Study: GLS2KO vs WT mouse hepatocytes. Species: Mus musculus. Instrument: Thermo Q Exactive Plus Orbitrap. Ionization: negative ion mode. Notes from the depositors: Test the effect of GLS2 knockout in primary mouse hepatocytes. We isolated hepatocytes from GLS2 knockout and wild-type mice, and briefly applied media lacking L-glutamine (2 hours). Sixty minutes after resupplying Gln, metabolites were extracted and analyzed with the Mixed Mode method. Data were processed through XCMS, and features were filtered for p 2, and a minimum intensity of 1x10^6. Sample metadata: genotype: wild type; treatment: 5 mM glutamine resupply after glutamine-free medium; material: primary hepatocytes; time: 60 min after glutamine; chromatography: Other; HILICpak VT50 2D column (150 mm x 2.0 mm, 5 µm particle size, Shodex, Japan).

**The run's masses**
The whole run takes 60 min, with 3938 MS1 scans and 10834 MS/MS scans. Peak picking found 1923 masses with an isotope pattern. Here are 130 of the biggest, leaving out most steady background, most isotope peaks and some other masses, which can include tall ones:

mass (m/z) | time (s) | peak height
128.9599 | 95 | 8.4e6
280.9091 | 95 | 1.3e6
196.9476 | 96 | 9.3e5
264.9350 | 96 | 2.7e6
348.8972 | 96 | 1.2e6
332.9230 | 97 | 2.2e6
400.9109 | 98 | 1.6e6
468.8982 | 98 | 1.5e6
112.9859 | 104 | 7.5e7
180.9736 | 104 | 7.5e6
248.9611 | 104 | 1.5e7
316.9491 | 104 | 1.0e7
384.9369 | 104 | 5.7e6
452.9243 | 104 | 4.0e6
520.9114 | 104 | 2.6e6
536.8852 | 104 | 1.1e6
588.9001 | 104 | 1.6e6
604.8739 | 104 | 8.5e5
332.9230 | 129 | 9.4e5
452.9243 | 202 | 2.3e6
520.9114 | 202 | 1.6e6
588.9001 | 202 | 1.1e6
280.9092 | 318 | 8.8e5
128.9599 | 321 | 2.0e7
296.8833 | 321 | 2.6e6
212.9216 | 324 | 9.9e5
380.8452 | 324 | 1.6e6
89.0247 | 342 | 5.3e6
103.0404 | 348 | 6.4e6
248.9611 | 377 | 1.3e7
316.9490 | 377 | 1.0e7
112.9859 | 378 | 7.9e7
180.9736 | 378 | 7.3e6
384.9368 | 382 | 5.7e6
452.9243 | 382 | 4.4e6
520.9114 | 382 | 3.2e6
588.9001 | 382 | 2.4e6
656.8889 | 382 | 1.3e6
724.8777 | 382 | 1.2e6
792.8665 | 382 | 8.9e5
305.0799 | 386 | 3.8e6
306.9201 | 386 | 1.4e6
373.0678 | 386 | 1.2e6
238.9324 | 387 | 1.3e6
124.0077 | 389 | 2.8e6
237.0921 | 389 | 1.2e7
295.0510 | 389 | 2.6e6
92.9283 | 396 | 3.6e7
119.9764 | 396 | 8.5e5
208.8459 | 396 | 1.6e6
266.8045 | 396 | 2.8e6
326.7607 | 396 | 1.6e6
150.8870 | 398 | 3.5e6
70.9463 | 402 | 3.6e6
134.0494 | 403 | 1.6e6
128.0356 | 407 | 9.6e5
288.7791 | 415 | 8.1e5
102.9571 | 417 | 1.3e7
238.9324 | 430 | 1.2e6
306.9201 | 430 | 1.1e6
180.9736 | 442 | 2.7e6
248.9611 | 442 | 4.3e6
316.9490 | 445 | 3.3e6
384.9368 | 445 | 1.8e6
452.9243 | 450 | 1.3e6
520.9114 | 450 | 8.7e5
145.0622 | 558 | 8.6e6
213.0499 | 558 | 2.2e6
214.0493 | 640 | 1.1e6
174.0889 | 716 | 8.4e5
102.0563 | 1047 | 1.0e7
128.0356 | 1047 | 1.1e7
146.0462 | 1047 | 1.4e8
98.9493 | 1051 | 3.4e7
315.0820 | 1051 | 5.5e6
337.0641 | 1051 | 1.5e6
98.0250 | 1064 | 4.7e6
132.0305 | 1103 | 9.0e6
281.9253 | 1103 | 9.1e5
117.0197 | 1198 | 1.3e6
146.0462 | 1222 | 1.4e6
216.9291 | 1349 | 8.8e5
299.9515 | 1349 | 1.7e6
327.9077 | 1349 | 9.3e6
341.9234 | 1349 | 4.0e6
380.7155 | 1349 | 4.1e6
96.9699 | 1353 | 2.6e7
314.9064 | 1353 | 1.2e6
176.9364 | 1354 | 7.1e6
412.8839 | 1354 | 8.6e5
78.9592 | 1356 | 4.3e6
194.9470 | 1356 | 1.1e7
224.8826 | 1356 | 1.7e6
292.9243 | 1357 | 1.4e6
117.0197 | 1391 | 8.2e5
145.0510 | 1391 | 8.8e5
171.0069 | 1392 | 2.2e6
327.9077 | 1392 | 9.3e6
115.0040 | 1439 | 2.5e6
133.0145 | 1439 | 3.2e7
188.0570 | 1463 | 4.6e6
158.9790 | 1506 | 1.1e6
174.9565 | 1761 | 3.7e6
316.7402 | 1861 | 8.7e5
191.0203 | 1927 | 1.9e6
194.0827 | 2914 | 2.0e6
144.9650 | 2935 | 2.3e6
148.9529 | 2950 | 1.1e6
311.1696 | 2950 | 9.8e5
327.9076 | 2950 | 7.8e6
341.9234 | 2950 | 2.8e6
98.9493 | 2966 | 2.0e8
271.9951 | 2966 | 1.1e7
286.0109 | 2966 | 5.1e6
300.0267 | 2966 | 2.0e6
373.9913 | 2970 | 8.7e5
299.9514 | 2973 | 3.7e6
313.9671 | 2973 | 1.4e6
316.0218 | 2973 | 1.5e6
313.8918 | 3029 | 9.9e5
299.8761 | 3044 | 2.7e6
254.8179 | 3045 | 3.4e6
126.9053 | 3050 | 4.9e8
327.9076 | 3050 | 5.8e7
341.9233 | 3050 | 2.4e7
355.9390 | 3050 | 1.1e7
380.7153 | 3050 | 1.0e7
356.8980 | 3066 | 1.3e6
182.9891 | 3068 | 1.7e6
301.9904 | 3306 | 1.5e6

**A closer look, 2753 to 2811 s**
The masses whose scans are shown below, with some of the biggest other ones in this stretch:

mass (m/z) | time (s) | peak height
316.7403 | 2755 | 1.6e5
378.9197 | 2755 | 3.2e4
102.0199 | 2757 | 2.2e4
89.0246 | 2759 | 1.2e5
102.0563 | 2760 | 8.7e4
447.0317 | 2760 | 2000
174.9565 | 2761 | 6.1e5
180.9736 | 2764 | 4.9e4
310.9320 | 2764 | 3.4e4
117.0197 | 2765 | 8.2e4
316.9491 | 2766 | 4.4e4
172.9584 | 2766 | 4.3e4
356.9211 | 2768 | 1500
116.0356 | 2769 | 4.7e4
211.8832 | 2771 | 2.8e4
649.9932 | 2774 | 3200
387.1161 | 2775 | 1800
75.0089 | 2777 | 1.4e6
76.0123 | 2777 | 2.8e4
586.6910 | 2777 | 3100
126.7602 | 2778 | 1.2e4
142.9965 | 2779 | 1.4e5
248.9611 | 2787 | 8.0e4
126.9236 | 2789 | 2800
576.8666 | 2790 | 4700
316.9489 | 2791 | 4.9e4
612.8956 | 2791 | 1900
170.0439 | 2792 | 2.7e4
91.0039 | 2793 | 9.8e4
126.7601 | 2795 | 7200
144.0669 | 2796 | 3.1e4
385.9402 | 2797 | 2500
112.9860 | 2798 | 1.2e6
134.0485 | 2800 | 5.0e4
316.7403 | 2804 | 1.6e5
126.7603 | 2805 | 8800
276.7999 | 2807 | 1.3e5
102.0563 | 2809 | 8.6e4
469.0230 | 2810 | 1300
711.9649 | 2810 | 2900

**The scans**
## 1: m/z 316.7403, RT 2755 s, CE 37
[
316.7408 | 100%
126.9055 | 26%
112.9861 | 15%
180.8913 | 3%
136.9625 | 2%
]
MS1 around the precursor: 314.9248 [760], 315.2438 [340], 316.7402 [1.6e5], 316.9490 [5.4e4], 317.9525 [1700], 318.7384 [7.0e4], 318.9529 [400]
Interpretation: Likely inorganic or metal-containing ion. (p = 0.65)

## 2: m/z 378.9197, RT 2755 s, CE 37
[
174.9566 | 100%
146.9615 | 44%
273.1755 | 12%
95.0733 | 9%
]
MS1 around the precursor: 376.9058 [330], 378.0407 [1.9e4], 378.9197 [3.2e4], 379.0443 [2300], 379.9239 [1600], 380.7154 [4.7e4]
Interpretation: Likely inorganic or metal-containing ion. (p = 0.65)

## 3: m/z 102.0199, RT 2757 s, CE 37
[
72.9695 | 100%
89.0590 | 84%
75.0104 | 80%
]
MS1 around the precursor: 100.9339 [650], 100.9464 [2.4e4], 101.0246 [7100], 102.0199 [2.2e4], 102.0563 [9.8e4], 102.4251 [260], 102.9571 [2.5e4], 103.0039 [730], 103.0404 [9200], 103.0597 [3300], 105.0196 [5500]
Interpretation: C3H4NO3-; most likely C3H5NO3 as [M-H]-. No structure assigned. Much of the strong signal is not assigned to this ion. The spectrum may be mixed.

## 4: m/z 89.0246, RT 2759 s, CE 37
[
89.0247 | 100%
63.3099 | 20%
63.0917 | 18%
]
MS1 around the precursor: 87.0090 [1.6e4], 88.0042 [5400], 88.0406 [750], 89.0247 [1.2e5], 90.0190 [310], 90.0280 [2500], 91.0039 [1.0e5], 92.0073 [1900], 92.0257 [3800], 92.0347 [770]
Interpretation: Ion formula C3H5O3-; adduct and structure open. This scan alone may not settle the call.

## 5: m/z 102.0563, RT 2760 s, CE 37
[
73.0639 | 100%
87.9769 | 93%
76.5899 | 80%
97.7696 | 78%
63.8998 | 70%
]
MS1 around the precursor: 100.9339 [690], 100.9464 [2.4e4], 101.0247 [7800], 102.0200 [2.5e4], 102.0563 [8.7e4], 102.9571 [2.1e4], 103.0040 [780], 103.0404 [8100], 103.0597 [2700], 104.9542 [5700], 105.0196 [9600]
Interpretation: Ion formula C4H8NO2-; adduct and structure open. Much of the strong signal is not assigned to this ion.

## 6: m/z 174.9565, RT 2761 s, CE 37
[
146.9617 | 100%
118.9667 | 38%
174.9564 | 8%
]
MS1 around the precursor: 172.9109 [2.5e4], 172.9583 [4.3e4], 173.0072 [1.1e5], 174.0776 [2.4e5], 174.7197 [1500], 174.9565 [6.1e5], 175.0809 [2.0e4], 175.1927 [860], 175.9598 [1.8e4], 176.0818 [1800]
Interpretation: Likely inorganic or metal-containing ion. (p = 0.80)

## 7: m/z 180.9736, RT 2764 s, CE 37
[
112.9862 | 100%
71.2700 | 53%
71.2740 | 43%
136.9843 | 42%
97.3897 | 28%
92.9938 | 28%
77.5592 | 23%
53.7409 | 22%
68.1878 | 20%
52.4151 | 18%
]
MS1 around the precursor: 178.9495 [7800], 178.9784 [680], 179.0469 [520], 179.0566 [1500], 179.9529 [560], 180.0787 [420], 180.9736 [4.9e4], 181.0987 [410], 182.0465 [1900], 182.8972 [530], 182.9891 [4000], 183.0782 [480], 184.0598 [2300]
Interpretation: Likely inorganic or metal-containing ion. (p = 0.80)

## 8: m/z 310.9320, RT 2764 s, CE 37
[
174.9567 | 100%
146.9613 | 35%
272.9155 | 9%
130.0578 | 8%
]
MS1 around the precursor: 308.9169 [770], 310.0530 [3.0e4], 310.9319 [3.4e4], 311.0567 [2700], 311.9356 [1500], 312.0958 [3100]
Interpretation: Likely inorganic or metal-containing ion. (p = 0.65)

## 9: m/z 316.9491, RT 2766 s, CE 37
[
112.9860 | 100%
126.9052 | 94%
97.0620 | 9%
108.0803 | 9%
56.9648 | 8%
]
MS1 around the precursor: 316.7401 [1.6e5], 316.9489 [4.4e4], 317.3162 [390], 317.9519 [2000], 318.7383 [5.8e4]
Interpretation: Likely inorganic or metal-containing ion. (p = 0.65) The spectrum may be mixed.

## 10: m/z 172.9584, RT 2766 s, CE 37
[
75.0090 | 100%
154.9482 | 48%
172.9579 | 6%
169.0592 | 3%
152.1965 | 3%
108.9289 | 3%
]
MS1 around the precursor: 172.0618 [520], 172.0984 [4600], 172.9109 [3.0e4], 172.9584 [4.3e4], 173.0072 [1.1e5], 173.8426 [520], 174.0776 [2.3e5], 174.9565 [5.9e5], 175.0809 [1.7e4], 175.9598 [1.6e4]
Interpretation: Mass differences fit H2O to 154.9482. The spectrum may be mixed.

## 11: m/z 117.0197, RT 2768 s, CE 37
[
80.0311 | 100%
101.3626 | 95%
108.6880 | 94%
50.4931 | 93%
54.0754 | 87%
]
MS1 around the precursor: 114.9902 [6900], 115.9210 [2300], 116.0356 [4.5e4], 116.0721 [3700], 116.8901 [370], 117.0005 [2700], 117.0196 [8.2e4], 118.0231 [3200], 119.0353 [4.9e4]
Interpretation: Ion formula C4H5O4-; adduct and structure open. This scan alone may not settle the call. Much of the strong signal is not assigned to this ion.

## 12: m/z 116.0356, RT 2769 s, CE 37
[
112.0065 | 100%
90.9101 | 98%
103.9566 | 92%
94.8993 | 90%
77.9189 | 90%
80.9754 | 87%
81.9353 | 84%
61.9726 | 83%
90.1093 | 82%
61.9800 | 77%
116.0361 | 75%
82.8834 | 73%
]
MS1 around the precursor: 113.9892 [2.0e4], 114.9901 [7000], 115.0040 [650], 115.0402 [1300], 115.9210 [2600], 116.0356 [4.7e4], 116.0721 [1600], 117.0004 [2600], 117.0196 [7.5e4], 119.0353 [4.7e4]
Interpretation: Tentative composition C4H6NO3-. Much of the strong signal is not assigned to this ion.

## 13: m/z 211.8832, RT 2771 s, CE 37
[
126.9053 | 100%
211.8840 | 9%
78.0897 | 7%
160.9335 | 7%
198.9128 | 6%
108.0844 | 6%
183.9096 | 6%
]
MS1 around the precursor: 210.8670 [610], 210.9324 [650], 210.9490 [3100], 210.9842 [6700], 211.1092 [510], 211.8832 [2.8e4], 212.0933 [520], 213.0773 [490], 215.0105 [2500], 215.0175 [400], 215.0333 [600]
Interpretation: Likely inorganic or metal-containing ion. (p = 0.65)

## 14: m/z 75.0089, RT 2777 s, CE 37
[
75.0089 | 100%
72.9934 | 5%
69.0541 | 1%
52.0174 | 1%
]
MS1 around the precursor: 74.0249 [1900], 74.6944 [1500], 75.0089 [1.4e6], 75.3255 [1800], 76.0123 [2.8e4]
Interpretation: C2H3O3-; most likely C2H4O3 as [M-H]-. No structure assigned.

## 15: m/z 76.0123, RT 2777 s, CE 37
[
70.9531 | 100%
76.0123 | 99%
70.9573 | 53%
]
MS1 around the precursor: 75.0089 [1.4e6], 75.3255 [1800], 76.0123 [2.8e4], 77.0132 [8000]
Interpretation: Ion formula C2H3O3-; adduct and structure open. The selected precursor is its M+1 isotope peak.

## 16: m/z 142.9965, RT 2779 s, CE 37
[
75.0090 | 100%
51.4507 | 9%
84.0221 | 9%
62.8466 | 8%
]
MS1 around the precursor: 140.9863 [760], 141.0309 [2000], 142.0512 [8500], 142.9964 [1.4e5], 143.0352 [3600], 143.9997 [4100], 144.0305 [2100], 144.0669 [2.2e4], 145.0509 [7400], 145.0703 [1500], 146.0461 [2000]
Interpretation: Tentative composition C3H4NaO5-. This ion alone may not settle the call. (p = 0.72).
Fragment ions: 75.0090 C2H3O3- loss of CHNaO2

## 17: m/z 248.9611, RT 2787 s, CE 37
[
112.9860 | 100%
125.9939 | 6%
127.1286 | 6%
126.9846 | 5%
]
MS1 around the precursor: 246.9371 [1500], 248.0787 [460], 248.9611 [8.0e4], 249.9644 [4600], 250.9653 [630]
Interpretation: Likely inorganic or metal-containing ion. (p = 0.65)

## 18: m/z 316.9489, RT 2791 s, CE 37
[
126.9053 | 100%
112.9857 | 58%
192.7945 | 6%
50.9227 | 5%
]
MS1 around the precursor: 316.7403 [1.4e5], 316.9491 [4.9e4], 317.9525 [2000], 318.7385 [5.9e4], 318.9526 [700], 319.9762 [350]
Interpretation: Likely inorganic or metal-containing ion. (p = 0.65) The spectrum may be mixed.

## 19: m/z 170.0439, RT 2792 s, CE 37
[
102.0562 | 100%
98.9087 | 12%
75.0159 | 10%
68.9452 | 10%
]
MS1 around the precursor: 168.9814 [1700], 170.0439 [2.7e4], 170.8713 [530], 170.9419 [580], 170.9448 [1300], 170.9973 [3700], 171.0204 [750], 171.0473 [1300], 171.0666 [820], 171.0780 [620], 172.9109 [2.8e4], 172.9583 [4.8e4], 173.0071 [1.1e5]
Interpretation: C5H9NNaO4-; most likely C4H9NO2 as [M-H+HCOONa]-. No structure assigned. This ion alone may not settle the call. (p = 0.74).
Fragment ions: 102.0562 C4H8NO2- loss of CHNaO2

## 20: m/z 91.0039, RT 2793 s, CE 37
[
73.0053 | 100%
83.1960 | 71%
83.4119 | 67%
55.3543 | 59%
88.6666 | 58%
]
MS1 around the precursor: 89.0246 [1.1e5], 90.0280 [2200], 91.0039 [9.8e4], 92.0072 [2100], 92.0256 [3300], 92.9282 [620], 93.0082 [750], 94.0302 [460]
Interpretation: Tentative composition C2H3O4-. This ion alone may not settle the call. Much of the strong signal is not assigned to this ion.

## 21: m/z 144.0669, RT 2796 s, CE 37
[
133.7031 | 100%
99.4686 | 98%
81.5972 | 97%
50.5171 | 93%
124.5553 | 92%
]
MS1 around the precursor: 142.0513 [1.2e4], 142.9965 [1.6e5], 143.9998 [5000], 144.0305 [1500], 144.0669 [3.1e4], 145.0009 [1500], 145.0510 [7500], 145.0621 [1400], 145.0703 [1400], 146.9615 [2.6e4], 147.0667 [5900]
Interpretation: Ion formula C6H10NO3-; adduct and structure open. This scan alone may not settle the call. Much of the strong signal is not assigned to this ion.

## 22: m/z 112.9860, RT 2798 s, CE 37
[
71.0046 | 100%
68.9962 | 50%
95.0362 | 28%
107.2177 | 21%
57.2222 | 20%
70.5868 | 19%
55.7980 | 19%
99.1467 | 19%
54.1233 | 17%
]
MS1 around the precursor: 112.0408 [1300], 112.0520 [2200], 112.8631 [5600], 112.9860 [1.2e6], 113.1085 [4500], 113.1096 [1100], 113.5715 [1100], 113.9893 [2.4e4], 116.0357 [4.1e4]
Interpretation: C2F3O2-; most likely C2HF3O2 as [M-H]-. No structure assigned. Much of the strong signal is not assigned to this ion.

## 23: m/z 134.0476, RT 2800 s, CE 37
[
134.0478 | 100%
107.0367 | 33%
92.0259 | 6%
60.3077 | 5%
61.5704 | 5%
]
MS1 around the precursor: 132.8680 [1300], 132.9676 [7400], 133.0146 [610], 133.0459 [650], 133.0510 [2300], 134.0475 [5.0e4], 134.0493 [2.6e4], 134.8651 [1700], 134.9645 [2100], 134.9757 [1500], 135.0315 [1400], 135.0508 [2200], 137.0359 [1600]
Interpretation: Best structure, with high confidence: Adenine, Nc1nc[nH]c2ncnc1-2 (C5H5N5, [M-H]-). (p = 0.95).
Fragment ions: 92.0259 C4H2N3- loss of CH2N2; 107.0367 C4H3N4- loss of HCN; 134.0478 C5H4N5- precursor
Possible structures for C5H5N5 [M-H]- (probability): Adenine, Nc1nc[nH]c2ncnc1-2 0.95; other 0.05

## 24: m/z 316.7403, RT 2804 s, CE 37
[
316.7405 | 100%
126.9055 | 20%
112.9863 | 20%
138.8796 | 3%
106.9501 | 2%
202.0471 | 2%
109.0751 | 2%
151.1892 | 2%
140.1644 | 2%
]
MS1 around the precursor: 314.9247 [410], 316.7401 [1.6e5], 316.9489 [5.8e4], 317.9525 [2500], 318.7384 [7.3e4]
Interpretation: Likely inorganic or metal-containing ion. (p = 0.65)

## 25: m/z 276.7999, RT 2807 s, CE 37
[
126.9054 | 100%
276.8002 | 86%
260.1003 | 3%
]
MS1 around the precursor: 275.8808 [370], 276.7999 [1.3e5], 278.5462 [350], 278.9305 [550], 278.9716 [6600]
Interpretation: Likely inorganic or metal-containing ion. (p = 0.65)

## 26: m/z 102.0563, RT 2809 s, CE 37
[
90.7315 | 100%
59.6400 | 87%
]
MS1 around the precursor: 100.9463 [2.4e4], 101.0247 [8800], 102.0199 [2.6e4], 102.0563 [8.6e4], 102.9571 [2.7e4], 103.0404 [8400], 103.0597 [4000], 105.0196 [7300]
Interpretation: Ion formula C4H8NO2-; adduct and structure open. This scan alone may not settle the call. Much of the strong signal is not assigned to this ion.

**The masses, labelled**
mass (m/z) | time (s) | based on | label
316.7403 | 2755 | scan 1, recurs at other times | probably an inorganic or metal-containing ion (perhaps background, or a peak's tail)
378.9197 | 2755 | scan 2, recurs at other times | probably an inorganic or metal-containing ion (perhaps background, or a peak's tail)
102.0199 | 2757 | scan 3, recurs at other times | probably C3H5NO3 [M-H]- (the spectrum may be mixed) (perhaps background, or a peak's tail)
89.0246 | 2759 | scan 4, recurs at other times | probably C3H5O3- (perhaps background, or a peak's tail)
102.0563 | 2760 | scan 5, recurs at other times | probably C4H8NO2- (the spectrum may be mixed) (perhaps background, or a peak's tail)
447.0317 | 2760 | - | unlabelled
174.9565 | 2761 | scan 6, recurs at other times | probably an inorganic or metal-containing ion (perhaps background, or a peak's tail)
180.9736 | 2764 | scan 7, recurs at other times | probably an inorganic or metal-containing ion (perhaps background, or a peak's tail)
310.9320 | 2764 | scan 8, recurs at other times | probably an inorganic or metal-containing ion (perhaps background, or a peak's tail)
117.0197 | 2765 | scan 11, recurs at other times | probably C4H5O4- (the spectrum may be mixed) (perhaps background, or a peak's tail)
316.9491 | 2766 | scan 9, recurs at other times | probably an inorganic or metal-containing ion (perhaps background, or a peak's tail)
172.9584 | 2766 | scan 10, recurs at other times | unlabelled (perhaps background, or a peak's tail)
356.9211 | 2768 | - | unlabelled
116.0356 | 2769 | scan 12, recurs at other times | tentatively C4H6NO3- (the spectrum may be mixed) (perhaps background, or a peak's tail)
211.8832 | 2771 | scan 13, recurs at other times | probably an inorganic or metal-containing ion (perhaps background, or a peak's tail)
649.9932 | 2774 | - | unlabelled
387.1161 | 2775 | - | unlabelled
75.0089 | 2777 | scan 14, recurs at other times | probably C2H4O3 [M-H]- (perhaps background, or a peak's tail)
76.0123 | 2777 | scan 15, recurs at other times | perhaps an isotope peak of C2H3O3- (perhaps background, or a peak's tail)
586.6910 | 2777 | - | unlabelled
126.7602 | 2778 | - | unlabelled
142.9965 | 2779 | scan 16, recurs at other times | tentatively C3H4NaO5- (perhaps background, or a peak's tail)
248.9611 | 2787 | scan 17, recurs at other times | probably an inorganic or metal-containing ion (perhaps background, or a peak's tail)
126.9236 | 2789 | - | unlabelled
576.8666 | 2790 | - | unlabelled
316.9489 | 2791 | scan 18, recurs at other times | probably an inorganic or metal-containing ion (perhaps background, or a peak's tail)
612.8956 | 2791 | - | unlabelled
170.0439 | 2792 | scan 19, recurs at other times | probably C4H9NO2 [M-H+HCOONa]- (perhaps background, or a peak's tail)
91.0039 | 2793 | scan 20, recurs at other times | tentatively C2H3O4- (the spectrum may be mixed) (perhaps background, or a peak's tail)
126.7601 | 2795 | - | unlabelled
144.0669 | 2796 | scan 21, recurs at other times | probably C6H10NO3- (the spectrum may be mixed) (perhaps background, or a peak's tail)
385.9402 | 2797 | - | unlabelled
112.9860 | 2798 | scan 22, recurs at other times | probably C2HF3O2 [M-H]- (the spectrum may be mixed) (perhaps background, or a peak's tail)
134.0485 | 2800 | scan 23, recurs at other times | Adenine, C5H5N5 [M-H]- (perhaps background, or a peak's tail)
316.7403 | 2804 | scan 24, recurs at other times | probably an inorganic or metal-containing ion (perhaps background, or a peak's tail)
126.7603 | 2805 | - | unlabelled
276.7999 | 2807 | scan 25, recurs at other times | probably an inorganic or metal-containing ion (perhaps background, or a peak's tail)
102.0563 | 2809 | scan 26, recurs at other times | probably C4H8NO2- (the spectrum may be mixed) (perhaps background, or a peak's tail)
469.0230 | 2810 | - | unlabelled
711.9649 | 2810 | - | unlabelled